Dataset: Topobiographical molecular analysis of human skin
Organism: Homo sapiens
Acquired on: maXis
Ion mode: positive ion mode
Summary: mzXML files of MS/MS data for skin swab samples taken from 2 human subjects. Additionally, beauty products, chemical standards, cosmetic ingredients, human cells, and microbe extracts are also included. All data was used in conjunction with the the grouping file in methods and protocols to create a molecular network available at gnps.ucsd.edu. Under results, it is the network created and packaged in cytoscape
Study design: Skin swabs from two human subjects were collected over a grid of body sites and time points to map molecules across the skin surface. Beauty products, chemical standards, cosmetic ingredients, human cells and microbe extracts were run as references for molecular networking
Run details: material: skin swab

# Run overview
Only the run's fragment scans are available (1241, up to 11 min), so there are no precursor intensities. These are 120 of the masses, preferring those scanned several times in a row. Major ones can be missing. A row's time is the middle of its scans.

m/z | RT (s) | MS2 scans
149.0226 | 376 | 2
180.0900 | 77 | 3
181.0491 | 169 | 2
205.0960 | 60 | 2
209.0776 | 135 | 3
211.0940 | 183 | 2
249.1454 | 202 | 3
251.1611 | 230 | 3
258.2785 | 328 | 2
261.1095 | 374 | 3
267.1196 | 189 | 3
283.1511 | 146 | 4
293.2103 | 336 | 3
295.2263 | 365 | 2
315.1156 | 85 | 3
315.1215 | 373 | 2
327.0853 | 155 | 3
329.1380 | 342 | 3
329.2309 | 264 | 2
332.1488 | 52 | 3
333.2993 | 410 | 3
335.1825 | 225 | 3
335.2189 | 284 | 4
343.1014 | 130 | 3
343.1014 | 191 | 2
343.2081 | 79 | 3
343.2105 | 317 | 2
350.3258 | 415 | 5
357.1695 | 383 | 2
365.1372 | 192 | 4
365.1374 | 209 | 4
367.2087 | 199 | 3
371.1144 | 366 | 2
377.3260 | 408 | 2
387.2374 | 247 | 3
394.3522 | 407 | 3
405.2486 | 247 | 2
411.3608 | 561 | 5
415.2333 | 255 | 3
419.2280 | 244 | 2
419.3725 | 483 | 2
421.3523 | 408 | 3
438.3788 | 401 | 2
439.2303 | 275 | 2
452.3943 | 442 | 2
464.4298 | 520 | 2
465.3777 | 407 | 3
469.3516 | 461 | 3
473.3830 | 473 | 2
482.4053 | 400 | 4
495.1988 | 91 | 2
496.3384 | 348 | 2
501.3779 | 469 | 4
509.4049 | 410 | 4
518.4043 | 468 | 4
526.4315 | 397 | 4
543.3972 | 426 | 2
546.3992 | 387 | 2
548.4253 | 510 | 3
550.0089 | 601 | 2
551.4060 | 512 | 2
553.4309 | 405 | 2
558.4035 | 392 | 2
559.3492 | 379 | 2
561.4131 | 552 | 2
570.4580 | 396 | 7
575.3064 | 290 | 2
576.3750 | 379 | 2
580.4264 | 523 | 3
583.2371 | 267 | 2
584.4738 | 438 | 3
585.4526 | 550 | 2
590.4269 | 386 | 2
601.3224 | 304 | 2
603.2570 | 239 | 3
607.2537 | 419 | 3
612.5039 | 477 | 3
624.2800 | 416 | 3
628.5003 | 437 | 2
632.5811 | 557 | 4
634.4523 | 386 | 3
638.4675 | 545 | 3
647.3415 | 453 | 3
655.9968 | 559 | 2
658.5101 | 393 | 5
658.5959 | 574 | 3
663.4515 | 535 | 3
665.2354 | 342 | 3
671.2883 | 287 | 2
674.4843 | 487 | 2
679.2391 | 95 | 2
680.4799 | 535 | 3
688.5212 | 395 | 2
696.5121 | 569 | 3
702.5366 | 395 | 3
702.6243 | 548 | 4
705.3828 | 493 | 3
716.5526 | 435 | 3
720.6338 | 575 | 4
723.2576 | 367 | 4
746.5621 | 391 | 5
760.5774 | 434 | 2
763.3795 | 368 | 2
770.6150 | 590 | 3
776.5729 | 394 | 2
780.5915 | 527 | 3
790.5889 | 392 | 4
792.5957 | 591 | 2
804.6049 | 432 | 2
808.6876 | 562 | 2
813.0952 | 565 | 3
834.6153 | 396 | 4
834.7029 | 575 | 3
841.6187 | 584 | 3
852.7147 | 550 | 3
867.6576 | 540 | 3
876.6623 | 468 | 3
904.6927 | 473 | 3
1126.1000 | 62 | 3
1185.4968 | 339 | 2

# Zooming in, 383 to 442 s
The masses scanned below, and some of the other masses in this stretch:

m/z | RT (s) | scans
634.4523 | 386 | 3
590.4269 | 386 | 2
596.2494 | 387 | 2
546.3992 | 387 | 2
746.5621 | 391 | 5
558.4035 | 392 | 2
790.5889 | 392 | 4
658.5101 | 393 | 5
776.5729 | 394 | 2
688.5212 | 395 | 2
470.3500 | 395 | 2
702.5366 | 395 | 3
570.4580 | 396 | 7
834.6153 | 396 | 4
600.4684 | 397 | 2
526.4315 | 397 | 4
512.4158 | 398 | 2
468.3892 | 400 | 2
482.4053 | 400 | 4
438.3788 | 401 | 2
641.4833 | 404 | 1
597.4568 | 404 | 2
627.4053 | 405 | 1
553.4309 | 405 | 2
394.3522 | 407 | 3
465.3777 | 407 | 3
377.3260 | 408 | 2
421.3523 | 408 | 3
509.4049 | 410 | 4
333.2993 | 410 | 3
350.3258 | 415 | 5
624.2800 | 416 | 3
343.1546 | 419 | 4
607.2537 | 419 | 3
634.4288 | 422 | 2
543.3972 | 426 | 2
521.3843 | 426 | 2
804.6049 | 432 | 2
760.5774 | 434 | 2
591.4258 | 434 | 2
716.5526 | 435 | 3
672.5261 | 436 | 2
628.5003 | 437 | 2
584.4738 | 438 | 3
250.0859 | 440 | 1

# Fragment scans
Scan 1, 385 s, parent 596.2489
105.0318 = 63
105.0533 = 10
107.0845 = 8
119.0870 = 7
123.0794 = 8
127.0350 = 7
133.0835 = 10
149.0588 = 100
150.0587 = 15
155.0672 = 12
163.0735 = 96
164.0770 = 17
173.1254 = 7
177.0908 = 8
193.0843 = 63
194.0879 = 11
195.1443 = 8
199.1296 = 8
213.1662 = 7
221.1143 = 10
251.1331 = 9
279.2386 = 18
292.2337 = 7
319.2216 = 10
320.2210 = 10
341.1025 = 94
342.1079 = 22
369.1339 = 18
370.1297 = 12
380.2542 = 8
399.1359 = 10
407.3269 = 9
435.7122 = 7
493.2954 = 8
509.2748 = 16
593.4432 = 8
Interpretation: Composition C32H38NO10+; not identified further.
Annotated peaks: 380.2542 C25H34NO2+; 370.1297 C20H20NO6+; 320.2210 C19H30NO3+; 319.2216 C20H31O3+; 221.1143 C13H17O3+; 199.1296 C11H19O3+; 193.0843 C11H13O3+; 177.0908 C11H13O2+; 163.0735 C10H11O2+; 149.0588 C9H9O2+; 133.0835 C6H13O3+; 123.0794 C8H11O+; 107.0845 C8H11+; 105.0533 C4H9O3+; 105.0318 C7H5O+

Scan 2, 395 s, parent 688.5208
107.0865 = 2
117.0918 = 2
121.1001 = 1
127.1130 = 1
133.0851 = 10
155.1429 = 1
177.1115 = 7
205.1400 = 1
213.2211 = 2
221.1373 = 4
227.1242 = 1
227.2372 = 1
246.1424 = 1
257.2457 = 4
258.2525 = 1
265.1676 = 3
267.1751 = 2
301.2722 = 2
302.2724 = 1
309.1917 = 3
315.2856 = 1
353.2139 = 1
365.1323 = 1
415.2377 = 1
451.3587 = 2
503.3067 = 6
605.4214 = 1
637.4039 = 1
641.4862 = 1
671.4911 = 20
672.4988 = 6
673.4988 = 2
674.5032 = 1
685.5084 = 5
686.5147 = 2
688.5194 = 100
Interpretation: C34H74NO12+; most likely C34H70O12 as [M+NH4]+. No structure assigned. Class: Organooxygen compounds.
Ranked candidates for C34H70O12 [M+NH4]+: CCCCCCCCCCCCOCCOCCOCCOCCOCCOCCOCCOCCOCCOCCOCCO 0.44; CCC(C)CCCCCCCCOCCOCCOCCOCCOCCOCCOCCOCCOCCOCCOCCO (in silico) 0.03; other 0.53
Annotated peaks: 671.4911 C34H71O12+ loss of NH3; 641.4862 C33H69O11+ loss of CH5NO; 503.3067 C22H47O12+ loss of C12H27N; 451.3587 C24H51O7+; 353.2139 C16H33O8+; 315.2856 C19H39O3+; 301.2722 C18H37O3+; 267.1751 C19H23O+; 257.2457 C16H33O2+; 227.2372 C15H31O+; 227.1242 C12H19O4+; 221.1373 C10H21O5+; 213.2211 C14H29O+; 205.1400 C10H21O4+; 177.1115 C8H17O4+; 155.1429 C10H19O+; 133.0851 C6H13O3+; 121.1001 C9H13+; 117.0918 C6H13O2+; 107.0865 C8H11+

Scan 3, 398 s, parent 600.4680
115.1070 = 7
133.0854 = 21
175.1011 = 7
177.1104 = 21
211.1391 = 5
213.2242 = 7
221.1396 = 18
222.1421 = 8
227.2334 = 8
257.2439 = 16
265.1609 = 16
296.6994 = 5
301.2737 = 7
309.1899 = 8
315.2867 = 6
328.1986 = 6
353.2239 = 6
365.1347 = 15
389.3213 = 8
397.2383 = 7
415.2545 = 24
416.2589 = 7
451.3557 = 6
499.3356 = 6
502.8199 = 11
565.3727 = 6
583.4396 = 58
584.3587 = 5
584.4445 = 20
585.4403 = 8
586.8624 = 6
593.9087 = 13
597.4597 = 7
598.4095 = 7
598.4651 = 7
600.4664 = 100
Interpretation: Composition C30H66NO10+; not identified further. Class: Organooxygen compounds.
Annotated peaks: 600.4664 precursor; 583.4396 C30H63O10+ loss of NH3; 451.3557 C24H51O7+ loss of C6H15NO3; 415.2545 C18H39O10+ loss of C12H27N; 328.1986 C13H30NO8+; 315.2867 C19H39O3+; 309.1899 C14H29O7+; 301.2737 C18H37O3+; 265.1609 C12H25O6+; 257.2439 C16H33O2+; 227.2334 C15H31O+; 177.1104 C8H17O4+; 133.0854 C6H13O3+

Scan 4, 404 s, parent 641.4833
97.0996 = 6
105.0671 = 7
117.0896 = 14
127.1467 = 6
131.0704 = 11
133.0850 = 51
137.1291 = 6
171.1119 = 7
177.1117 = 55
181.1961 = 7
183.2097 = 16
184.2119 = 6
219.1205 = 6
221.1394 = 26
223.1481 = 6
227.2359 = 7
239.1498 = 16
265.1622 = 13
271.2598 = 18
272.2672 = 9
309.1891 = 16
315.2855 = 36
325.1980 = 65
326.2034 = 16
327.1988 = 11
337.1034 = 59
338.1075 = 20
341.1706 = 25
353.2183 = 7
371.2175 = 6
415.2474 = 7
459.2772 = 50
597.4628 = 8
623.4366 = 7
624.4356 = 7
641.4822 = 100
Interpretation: C33H69O11+; most likely C33H68O11 as [M+H]+. No structure assigned. Class: Organooxygen compounds.
Ranked candidates for C33H68O11 [M+H]+: C13-Alcohol-10-ethoxylate, CCCCCCCCCCCCCOCCOCCOCCOCCOCCOCCOCCOCCOCCOCCO 0.23; CC(C)CCCCCCCCCCOCCOCCOCCOCCOCCOCCOCCOCCOCCOCCO 0.07; other 0.70
Annotated peaks: 641.4822 precursor; 459.2772 C20H43O11+ loss of C13H26; 415.2474 C18H39O10+; 353.2183 C16H33O8+; 327.1988 C14H31O8+; 325.1980 C18H29O5+; 315.2855 C19H39O3+; 309.1891 C14H29O7+; 271.2598 C17H35O2+; 265.1622 C12H25O6+; 239.1498 C10H23O6+; 227.2359 C15H31O+; 223.1481 C17H19+; 221.1394 C10H21O5+; 219.1205 C10H19O5+; 183.2097 C13H27+; 181.1961 C13H25+; 177.1117 C8H17O4+; 133.0850 C6H13O3+; 131.0704 C6H11O3+; 127.1467 C9H19+; 117.0896 C6H13O2+; 97.0996 C7H13+

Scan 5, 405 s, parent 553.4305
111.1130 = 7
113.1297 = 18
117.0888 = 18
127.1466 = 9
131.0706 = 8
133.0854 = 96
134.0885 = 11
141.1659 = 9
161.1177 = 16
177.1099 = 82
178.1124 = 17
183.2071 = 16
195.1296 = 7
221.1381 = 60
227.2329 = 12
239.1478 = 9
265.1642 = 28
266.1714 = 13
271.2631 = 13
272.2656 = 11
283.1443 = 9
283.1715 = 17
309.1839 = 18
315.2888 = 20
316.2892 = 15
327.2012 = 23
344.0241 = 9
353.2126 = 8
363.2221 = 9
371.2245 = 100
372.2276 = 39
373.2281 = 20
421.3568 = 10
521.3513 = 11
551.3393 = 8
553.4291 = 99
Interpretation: C29H61O9+; most likely C29H60O9 as [M+H]+. No structure assigned. Class: Organooxygen compounds.
Ranked candidates for C29H60O9 [M+H]+: CCCCCCCCCCCCCOCCOCCOCCOCCOCCOCCOCCOCCO 0.36; CC(C)CCCCCCCCCCOCCOCCOCCOCCOCCOCCOCCOCCO 0.05; other 0.59
Annotated peaks: 553.4291 precursor; 371.2245 C16H35O9+ loss of C13H26; 353.2126 C16H33O8+; 327.2012 C14H31O8+; 315.2888 C19H39O3+; 283.1715 C12H27O7+; 271.2631 C17H35O2+; 265.1642 C12H25O6+; 239.1478 C10H23O6+; 221.1381 C10H21O5+; 177.1099 C8H17O4+; 161.1177 C8H17O3+; 133.0854 C6H13O3+; 131.0706 C6H11O3+; 127.1466 C9H19+; 117.0888 C6H13O2+

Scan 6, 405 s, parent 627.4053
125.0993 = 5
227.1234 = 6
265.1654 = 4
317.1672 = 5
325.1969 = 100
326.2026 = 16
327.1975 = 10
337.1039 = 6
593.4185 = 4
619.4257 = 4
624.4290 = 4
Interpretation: C32H60NaO10+; most likely C16H30O5 as [2M+Na]+. No structure assigned. Class: Fatty Acyls. Another ion of the same compound would help confirm this.
Annotated peaks: 265.1654 C12H25O6+; 227.1234 C10H20NaO4+

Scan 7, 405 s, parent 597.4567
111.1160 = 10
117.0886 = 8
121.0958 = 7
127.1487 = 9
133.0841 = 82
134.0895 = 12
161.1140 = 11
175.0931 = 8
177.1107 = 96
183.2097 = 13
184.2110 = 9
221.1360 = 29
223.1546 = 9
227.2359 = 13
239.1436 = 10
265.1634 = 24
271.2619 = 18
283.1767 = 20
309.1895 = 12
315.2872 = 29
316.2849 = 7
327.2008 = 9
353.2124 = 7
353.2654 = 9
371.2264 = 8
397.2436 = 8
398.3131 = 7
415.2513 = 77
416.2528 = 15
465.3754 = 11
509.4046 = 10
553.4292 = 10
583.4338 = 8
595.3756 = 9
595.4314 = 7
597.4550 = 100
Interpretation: C31H65O10+; most likely C31H64O10 as [M+H]+. No structure assigned. Class: Organooxygen compounds.
Ranked candidates for C31H64O10 [M+H]+: CCCCCCCCCCCCCOCCOCCOCCOCCOCCOCCOCCOCCOCCO 0.16; CC(C)CCCCCCCCCCOCCOCCOCCOCCOCCOCCOCCOCCOCCO 0.05; other 0.79
Annotated peaks: 597.4550 precursor; 583.4338 C30H63O10+ loss of CH2; 553.4292 C29H61O9+ loss of C2H4O; 509.4046 C27H57O8+ loss of C4H8O2; 465.3754 C25H53O7+ loss of C6H12O3; 415.2513 C18H39O10+ loss of C13H26; 397.2436 C18H37O9+; 371.2264 C16H35O9+; 353.2124 C16H33O8+; 327.2008 C14H31O8+; 315.2872 C19H39O3+; 309.1895 C14H29O7+; 283.1767 C12H27O7+; 271.2619 C17H35O2+; 265.1634 C12H25O6+; 239.1436 C17H19O+; 227.2359 C15H31O+; 223.1546 C10H23O5+; 221.1360 C10H21O5+; 183.2097 C13H27+; 177.1107 C8H17O4+; 133.0841 C6H13O3+; 127.1487 C9H19+; 117.0886 C6H13O2+; 111.1160 C8H15+

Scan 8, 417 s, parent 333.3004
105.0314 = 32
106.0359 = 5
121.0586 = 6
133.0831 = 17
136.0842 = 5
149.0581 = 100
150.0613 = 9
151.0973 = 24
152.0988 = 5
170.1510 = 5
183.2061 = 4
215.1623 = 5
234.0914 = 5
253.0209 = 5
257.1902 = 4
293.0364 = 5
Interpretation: Ion formula probably C19H41O4+. A better scan would help confirm this. Some main peaks are unassigned, so the spectrum may be mixed.

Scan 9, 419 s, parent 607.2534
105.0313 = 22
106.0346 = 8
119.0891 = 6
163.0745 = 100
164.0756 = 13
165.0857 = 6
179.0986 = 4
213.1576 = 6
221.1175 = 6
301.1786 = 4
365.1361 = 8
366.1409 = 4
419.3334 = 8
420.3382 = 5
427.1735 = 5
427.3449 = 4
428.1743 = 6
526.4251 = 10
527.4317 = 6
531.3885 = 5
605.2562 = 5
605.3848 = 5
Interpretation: Composition C34H39O10+; not identified further. Another ion of the same compound would help confirm this.
Annotated peaks: 427.1735 C24H27O7+ loss of C10H12O3; 365.1361 C22H21O5+; 301.1786 C19H25O3+; 221.1175 C13H17O3+; 163.0745 C10H11O2+; 105.0313 C7H5O+

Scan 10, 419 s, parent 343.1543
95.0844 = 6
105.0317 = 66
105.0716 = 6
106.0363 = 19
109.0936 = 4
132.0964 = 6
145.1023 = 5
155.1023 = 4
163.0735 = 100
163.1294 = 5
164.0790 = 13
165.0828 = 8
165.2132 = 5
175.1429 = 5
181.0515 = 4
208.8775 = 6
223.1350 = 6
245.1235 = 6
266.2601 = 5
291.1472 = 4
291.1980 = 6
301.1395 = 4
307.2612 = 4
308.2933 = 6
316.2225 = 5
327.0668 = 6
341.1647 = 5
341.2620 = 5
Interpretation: C20H23O5+; most likely C20H22O5 as [M+H]+. No structure assigned. A better scan would help confirm this.
Ranked candidates for C20H22O5 [M+H]+: Di(propylene glycol) dibenzoate, CC(COCC(C)OC(=O)c1ccccc1)OC(=O)c1ccccc1 0.30; 2-(2-benzoyloxypropoxy)propyl benzoate, CC(COC(=O)c1ccccc1)OCC(C)OC(=O)c1ccccc1 0.17; 3-(3-benzoyloxypropoxy)propyl benzoate, O=C(OCCCOCCCOC(=O)c1ccccc1)c1ccccc1 0.10; 3-(2-benzoyloxypropoxy)propyl benzoate, CC(COCCCOC(=O)c1ccccc1)OC(=O)c1ccccc1 0.03; other 0.40
Annotated peaks: 301.1395 C18H21O4+ loss of C2H2O; 163.0735 C10H11O2+ loss of C10H12O3; 105.0317 C7H5O+; 95.0844 C7H11+

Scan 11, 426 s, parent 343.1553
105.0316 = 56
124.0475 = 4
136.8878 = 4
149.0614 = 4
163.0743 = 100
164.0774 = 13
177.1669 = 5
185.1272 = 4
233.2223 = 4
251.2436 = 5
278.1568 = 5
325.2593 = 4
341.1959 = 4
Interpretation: Ion formula probably C20H23O5+. A better scan would help confirm this.
Ranked candidates for C20H22O5 [M+H]+: Di(propylene glycol) dibenzoate, CC(COCC(C)OC(=O)c1ccccc1)OC(=O)c1ccccc1 0.23; 2-(2-benzoyloxypropoxy)propyl benzoate, CC(COC(=O)c1ccccc1)OCC(C)OC(=O)c1ccccc1 0.12; 3-(3-benzoyloxypropoxy)propyl benzoate, O=C(OCCCOCCCOC(=O)c1ccccc1)c1ccccc1 0.05; other 0.60
Annotated peaks: 163.0743 C10H11O2+ loss of C10H12O3; 105.0316 C7H5O+

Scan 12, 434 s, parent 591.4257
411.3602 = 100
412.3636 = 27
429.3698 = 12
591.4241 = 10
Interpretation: C35H59O7+; most likely C35H58O7 as [M+H]+. No structure assigned.
Ranked candidates for C35H58O7 [M+H]+: CCC(CCC(C)C1CCC2C3C(=O)C=C4CC(OC5OC(CO)C(O)C(O)C5O)CCC4(C)C3CCC12C)C(C)C 0.47; other 0.53
Annotated peaks: 591.4241 precursor; 429.3698 C29H49O2+ loss of C6H10O5; 411.3602 C29H47O+ loss of C6H12O6

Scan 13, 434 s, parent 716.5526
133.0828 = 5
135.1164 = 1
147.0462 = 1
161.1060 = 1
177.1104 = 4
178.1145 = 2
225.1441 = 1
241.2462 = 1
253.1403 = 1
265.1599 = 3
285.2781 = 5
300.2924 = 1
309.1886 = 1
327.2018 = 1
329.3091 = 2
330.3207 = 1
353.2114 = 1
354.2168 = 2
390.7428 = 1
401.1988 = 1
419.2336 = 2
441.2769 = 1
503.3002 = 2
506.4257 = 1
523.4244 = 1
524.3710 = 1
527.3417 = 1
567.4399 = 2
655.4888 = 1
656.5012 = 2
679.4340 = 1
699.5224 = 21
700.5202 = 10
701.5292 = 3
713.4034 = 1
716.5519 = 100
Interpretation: Ion formula probably C36H78NO12+. A better scan would help confirm this.
Annotated peaks: 716.5519 precursor; 700.5202 C35H74NO12+ loss of CH4; 699.5224 C36H75O12+ loss of NH3; 655.4888 C34H71O11+ loss of C2H7NO; 567.4399 C30H63O9+ loss of C6H15NO3; 503.3002 C22H47O12+; 327.2018 C14H31O8+; 309.1886 C14H29O7+; 285.2781 C18H37O2+; 253.1403 C14H21O4+; 177.1104 C8H17O4+; 135.1164 C10H15+

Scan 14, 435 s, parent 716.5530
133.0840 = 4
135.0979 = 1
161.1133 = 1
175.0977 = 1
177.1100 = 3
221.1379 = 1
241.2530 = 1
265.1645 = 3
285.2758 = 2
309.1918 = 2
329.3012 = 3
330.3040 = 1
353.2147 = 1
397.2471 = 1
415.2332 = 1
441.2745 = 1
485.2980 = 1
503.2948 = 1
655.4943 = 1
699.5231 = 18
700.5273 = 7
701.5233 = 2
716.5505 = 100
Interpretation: Ion formula probably C36H78NO12+. A better scan would help confirm this.
Ranked candidates for C36H74O12 [M+NH4]+: CCCCCCCCCCCCCCOCCOCCOCCOCCOCCOCCOCCOCCOCCOCCOCCO 0.20; other 0.80
Annotated peaks: 716.5505 precursor; 699.5231 C36H75O12+ loss of NH3; 655.4943 C34H71O11+ loss of C2H7NO; 353.2147 C16H33O8+; 329.3012 C20H41O3+; 285.2758 C18H37O2+; 265.1645 C12H25O6+; 241.2530 C16H33O+; 221.1379 C10H21O5+; 177.1100 C8H17O4+; 133.0840 C6H13O3+

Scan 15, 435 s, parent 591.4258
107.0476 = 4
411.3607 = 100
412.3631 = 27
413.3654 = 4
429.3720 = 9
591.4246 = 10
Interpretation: [M+H]+ of C35H58O7; a weak lead is CCC(CCC(C)C1CCC2C3C(=O)C=C4CC(OC5OC(CO)C(O)C(O)C5O)CCC4(C)C3CCC12C)C(C)C or something close to it. Class: Steroids and steroid derivatives.
Annotated peaks: 591.4246 precursor; 429.3720 C29H49O2+ loss of C6H10O5; 411.3607 C29H47O+ loss of C6H12O6; 107.0476 C7H7O+

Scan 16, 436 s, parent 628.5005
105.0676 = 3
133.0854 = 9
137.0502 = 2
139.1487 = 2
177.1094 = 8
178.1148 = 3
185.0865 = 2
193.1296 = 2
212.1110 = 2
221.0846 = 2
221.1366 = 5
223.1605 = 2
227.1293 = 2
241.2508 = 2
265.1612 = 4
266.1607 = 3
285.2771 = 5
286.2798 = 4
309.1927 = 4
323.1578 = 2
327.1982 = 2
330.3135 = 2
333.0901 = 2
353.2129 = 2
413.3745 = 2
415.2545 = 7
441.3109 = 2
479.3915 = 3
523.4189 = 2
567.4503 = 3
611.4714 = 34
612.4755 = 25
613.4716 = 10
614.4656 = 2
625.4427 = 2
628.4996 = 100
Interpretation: Ion formula probably C32H70NO10+.
Ranked candidates for C32H66O10 [M+NH4]+: CCCCCCCCCCCCCCOCCOCCOCCOCCOCCOCCOCCOCCOCCO 0.53; other 0.47
Annotated peaks: 628.4996 precursor; 611.4714 C32H67O10+ loss of NH3; 523.4189 C28H59O8+ loss of C4H11NO2; 479.3915 C26H55O7+ loss of C6H15NO3; 415.2545 C18H39O10+; 330.3135 C23H40N+; 327.1982 C14H31O8+; 285.2771 C18H37O2+; 266.1607 C11H24NO6+; 265.1612 C12H25O6+; 241.2508 C16H33O+; 221.1366 C10H21O5+; 212.1110 C7H18NO6+; 177.1094 C8H17O4+; 139.1487 C10H19+; 133.0854 C6H13O3+; 105.0676 C8H9+

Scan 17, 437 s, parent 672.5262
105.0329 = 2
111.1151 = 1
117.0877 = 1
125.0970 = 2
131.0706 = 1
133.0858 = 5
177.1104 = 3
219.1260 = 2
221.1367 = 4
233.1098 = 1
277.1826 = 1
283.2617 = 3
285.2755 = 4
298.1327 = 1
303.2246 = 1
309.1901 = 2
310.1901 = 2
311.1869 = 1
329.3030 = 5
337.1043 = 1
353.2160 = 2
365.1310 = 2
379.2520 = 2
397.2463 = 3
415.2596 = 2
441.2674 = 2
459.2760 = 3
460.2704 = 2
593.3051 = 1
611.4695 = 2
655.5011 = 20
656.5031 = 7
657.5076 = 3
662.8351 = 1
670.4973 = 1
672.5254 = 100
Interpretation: C34H74NO11+; most likely C34H70O11 as [M+NH4]+. No structure assigned. Class: Organooxygen compounds.
Ranked candidates for C34H70O11 [M+NH4]+: CCCCCCCCCCCCCCOCCOCCOCCOCCOCCOCCOCCOCCOCCOCCO 0.53; other 0.47
Annotated peaks: 672.5254 precursor; 655.5011 C34H71O11+ loss of NH3; 611.4695 C32H67O10+ loss of C2H7NO; 460.2704 C19H42NO11+; 459.2760 C20H43O11+; 353.2160 C16H33O8+; 329.3030 C20H41O3+; 309.1901 C14H29O7+; 285.2755 C18H37O2+; 283.2617 C18H35O2+; 221.1367 C10H21O5+; 177.1104 C8H17O4+; 133.0858 C6H13O3+; 131.0706 C6H11O3+; 125.0970 C8H13O+; 111.1151 C8H15+; 105.0329 C7H5O+

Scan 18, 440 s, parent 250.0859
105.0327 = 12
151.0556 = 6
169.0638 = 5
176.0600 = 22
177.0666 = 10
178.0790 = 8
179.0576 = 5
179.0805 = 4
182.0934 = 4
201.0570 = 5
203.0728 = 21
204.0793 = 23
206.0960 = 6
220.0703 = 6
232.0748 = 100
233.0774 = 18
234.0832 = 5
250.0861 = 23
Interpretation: C16H12NO2+; most likely C16H11NO2 as [M+H]+. No structure assigned.
Ranked candidates for C16H11NO2 [M+H]+: 2-Cyano-3,3-diphenylacrylic acid, N#CC(C(=O)O)=C(c1ccccc1)c1ccccc1 0.15; O=C1C(=CNc2ccccc2)C(=O)c2ccccc21 (in silico) 0.08; other 0.77
Annotated peaks: 250.0861 precursor; 232.0748 C16H10NO+ loss of H2O; 206.0960 C15H12N+ loss of CO2; 204.0793 C15H10N+ loss of CH2O2; 169.0638 C12H9O+ loss of C4H3NO; 105.0327 C7H5O+ loss of C9H7NO

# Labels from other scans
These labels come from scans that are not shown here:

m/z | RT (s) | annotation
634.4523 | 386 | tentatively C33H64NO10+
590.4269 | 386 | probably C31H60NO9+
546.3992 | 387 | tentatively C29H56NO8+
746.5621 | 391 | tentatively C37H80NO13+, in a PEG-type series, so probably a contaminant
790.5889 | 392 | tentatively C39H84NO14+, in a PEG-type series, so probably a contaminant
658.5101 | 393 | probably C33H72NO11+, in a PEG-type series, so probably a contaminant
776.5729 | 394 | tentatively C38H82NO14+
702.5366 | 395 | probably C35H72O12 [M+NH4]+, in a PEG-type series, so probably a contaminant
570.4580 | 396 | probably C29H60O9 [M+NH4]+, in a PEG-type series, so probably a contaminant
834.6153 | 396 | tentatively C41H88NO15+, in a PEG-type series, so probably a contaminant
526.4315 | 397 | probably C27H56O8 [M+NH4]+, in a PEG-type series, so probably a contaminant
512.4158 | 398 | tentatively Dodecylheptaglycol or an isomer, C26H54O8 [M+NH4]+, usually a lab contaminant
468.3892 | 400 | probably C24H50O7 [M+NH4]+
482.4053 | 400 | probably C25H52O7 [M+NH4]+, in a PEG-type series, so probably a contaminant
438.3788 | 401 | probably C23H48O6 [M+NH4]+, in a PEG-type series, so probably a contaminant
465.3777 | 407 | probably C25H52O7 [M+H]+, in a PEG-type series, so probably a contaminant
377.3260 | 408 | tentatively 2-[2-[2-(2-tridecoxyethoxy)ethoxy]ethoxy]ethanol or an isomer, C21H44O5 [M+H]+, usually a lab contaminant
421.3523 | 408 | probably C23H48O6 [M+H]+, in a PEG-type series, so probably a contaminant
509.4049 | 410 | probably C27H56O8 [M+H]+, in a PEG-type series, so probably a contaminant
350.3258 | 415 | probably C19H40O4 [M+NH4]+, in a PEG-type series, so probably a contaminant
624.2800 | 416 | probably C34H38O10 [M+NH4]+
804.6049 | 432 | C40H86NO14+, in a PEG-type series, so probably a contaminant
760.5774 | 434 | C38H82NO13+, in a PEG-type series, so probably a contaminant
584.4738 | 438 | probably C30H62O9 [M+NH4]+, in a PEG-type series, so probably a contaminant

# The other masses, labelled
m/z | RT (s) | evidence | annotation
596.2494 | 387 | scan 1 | C32H38NO10+
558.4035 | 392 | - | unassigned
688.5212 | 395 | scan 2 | probably C34H70O12 [M+NH4]+
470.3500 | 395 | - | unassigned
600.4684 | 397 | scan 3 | C30H66NO10+
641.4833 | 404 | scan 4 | probably C33H68O11 [M+H]+, in a PEG-type series, so probably a contaminant
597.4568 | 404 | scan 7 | probably C31H64O10 [M+H]+, in a PEG-type series, so probably a contaminant
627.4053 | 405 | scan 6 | probably C16H30O5 [2M+Na]+
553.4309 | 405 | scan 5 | probably C29H60O9 [M+H]+, in a PEG-type series, so probably a contaminant
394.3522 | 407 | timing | probably [M+NH4]+ of the molecule that gives 377.3260 (C21H44O5), usually a lab contaminant
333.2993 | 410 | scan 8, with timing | probably [M+H]+ of the molecule that gives 350.3258 (C19H40O4), in a PEG-type series, so probably a contaminant
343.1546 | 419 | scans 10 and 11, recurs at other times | probably C20H22O5 [M+H]+ (perhaps background, or a peak's tail)
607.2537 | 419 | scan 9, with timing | probably [M+H]+ of the molecule that gives 624.2800 (C34H38O10)
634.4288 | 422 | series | likely an ethoxylated polymer, one of a series with steps of C2H4O
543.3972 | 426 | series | likely an ethoxylated polymer, one of a series with steps of C2H4O
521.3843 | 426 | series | likely an ethoxylated polymer, one of a series with steps of C2H4O
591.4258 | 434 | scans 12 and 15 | tentatively CCC(CCC(C)C1CCC2C3C(=O)C=C4CC(OC5OC(CO)C(O)C(O)C5O)CCC4(C)C3CCC12C)C(C)C or an isomer, C35H58O7 [M+H]+
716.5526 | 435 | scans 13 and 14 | tentatively C36H78NO12+, in a PEG-type series, so probably a contaminant
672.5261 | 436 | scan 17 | probably C34H70O11 [M+NH4]+, in a PEG-type series, so probably a contaminant
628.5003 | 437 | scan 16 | tentatively C32H70NO10+, in a PEG-type series, so probably a contaminant
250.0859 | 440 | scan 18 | probably C16H11NO2 [M+H]+

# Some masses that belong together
- At 408 s, 2 masses probably come from one molecule, tentatively 2-[2-[2-(2-tridecoxyethoxy)ethoxy]ethoxy]ethanol or an isomer (C21H44O5), usually a lab contaminant: 377.3260 [M+H]+ and 394.3522 [M+NH4]+.
- At 415 s, 2 masses probably come from one molecule, C19H40O4, in a PEG-type series, so probably a contaminant: 350.3258 [M+NH4]+ and 333.2993 [M+H]+.
- At 416 s, 2 masses probably come from one molecule, C34H38O10: 624.2800 [M+NH4]+ and 607.2537 [M+H]+.